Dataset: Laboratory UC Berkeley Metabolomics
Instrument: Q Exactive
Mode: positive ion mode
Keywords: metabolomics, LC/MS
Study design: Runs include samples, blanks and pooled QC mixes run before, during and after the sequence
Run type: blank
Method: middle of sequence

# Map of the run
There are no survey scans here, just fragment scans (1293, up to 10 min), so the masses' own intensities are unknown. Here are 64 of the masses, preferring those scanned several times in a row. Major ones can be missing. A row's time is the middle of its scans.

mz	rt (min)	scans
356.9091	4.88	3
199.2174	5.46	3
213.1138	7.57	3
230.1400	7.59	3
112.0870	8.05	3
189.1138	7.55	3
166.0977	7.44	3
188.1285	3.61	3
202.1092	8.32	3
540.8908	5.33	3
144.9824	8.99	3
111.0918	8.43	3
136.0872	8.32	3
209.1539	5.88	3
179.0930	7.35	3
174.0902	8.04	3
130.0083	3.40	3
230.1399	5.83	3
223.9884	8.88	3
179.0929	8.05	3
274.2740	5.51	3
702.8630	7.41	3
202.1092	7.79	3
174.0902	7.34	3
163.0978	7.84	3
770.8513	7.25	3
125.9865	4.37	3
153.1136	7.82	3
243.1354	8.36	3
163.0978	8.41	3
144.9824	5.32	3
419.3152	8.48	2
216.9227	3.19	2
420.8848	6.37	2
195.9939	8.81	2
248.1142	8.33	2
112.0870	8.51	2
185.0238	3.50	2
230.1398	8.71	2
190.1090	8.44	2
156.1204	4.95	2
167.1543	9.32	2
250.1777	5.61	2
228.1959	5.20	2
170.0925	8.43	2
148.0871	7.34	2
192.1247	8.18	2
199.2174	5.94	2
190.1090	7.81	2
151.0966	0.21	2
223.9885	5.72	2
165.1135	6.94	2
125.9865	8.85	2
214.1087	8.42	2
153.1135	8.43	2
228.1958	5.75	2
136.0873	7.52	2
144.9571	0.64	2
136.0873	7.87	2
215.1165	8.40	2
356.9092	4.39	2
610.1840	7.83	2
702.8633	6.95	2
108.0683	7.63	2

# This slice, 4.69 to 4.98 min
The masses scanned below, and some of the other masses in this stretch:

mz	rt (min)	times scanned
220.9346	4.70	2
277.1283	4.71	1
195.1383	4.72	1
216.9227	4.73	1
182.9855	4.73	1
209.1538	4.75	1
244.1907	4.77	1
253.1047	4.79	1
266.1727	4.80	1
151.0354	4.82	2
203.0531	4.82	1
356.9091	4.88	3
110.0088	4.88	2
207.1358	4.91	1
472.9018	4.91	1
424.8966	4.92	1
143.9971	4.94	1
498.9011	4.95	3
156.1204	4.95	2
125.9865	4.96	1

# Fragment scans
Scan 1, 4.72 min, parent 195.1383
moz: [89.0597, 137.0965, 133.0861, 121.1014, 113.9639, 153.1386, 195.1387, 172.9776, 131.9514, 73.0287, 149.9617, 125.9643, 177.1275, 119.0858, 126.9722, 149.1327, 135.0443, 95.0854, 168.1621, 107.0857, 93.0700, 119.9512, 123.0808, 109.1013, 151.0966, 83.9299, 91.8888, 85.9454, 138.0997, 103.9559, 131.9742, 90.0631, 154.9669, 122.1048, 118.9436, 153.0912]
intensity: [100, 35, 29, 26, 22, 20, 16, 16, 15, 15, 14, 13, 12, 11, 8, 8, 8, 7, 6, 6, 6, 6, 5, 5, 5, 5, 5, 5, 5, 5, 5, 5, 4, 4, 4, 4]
C12H19O2+; most likely C12H18O2 as [M+H]+. No structure assigned. Estimated probability 0.87.
Assigned peaks:
  195.1387 = C12H19O2+ precursor
  177.1275 = C12H17O+ (loss of H2O)
  149.1327 = C11H17+ (loss of CH2O2)
  137.0965 = C9H13O+ (loss of C3H6O)
  123.0808 = C8H11O+ (loss of C4H8O)
  121.1014 = C9H13+ (loss of C3H6O2)
  119.0858 = C9H11+ (loss of C3H8O2)
  109.1013 = C8H13+ (loss of C4H6O2)
  107.0857 = C8H11+ (loss of C4H8O2)
  95.0854 = C7H11+
  93.0700 = C7H9+
  73.0287 = C3H5O2+

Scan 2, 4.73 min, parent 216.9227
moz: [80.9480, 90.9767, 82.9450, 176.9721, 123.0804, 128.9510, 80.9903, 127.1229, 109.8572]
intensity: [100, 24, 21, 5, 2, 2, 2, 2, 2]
Reads as salt cluster ion (C2O2ClF3Na3+). Estimated probability 0.97.

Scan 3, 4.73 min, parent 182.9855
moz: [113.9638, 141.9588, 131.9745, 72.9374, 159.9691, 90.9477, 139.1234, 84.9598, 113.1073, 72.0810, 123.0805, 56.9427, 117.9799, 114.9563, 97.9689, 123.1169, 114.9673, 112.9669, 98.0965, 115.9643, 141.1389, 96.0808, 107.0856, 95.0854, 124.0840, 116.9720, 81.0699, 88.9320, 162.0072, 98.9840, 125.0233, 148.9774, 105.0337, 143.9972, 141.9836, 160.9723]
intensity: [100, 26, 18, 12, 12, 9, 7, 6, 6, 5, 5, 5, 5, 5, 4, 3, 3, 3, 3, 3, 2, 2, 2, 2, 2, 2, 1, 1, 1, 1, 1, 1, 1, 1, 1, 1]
Likely inorganic or metal-containing ion. Estimated probability 0.80.

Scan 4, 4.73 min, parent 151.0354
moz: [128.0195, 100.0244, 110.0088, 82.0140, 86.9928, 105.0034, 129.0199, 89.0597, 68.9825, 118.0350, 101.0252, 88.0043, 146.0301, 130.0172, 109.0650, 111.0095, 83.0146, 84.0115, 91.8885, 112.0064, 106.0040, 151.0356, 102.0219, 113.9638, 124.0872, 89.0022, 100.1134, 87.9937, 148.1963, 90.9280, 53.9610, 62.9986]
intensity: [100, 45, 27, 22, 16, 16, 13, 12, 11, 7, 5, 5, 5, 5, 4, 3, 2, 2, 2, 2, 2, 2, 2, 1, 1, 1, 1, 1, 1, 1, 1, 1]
Reads as magnesium adduct ion (MgC5H7N2O2+). Estimated probability 0.79.

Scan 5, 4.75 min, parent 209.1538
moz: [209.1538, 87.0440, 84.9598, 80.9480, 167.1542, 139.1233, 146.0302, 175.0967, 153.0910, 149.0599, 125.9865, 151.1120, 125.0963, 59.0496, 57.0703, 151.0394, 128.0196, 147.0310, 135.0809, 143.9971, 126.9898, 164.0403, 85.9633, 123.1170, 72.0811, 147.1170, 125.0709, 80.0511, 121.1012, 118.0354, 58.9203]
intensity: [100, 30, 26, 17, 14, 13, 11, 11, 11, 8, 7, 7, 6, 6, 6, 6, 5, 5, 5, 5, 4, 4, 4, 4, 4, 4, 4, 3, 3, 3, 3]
Ion formula C13H21O2+; adduct and structure open. A better scan would help confirm this.

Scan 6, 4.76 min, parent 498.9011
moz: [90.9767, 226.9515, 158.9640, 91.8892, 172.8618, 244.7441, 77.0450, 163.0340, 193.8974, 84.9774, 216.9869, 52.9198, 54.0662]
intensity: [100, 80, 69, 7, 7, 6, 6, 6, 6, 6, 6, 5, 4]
Likely salt cluster ion. Estimated probability 0.96.

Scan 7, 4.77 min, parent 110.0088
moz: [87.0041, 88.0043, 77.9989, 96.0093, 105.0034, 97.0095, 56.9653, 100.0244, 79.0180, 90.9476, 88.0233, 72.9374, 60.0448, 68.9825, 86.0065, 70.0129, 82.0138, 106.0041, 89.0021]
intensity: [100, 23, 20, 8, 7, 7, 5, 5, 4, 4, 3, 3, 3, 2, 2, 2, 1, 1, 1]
Reads as magnesium adduct ion (MgC3H4NO2+). Estimated probability 0.94.

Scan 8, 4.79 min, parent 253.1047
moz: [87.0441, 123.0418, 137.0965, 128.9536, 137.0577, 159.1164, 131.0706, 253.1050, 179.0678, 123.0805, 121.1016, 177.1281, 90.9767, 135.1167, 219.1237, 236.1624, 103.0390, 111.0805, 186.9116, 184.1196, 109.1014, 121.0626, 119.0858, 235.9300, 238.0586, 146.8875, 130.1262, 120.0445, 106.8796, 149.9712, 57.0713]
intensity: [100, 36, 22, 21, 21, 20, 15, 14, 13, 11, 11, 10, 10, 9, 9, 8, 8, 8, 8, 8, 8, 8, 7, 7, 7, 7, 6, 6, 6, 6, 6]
Tentative composition C11H18NaO5+. This spectrum alone may not be enough to confirm it. Estimated probability 0.71.
Assigned peaks:
  253.1050 = C11H18NaO5+ precursor
  179.0678 = C8H12NaO3+ (loss of C3H6O2)
  137.0965 = C9H13O+
  137.0577 = C6H10NaO2+
  135.1167 = C10H15+
  131.0706 = C6H11O3+
  123.0805 = C8H11O+
  123.0418 = C5H8NaO2+
  121.1016 = C9H13+
  121.0626 = C6H10NaO+
  119.0858 = C9H11+
  111.0805 = C7H11O+
  109.1014 = C8H13+
  103.0390 = C4H7O3+
  87.0441 = C4H7O2+

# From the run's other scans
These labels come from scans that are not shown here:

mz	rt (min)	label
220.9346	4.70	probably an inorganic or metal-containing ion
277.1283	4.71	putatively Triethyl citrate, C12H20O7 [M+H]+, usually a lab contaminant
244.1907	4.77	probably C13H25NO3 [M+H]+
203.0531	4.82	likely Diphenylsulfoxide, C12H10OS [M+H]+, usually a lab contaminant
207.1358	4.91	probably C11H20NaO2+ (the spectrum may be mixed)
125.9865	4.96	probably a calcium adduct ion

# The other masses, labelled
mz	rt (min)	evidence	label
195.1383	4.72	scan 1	probably C12H18O2 [M+H]+
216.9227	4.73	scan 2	probably a salt cluster ion
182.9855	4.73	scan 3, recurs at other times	probably an inorganic or metal-containing ion (perhaps background, or a peak's tail)
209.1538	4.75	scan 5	probably C13H21O2+
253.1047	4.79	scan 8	tentatively C11H18NaO5+
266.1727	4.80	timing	probably [M+Na]+ of the molecule that gives 244.1907 (C13H25NO3)
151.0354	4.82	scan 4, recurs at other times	probably a magnesium adduct ion (perhaps background, or a peak's tail)
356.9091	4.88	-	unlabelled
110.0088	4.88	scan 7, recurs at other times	probably a magnesium adduct ion (perhaps background, or a peak's tail)
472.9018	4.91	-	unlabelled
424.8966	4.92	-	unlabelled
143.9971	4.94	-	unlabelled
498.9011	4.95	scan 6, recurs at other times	probably a salt cluster ion (perhaps background, or a peak's tail)
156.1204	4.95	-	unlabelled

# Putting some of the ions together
- At 4.77 min, 2 masses probably come from one molecule, C13H25NO3: 244.1907 [M+H]+ and 266.1727 [M+Na]+.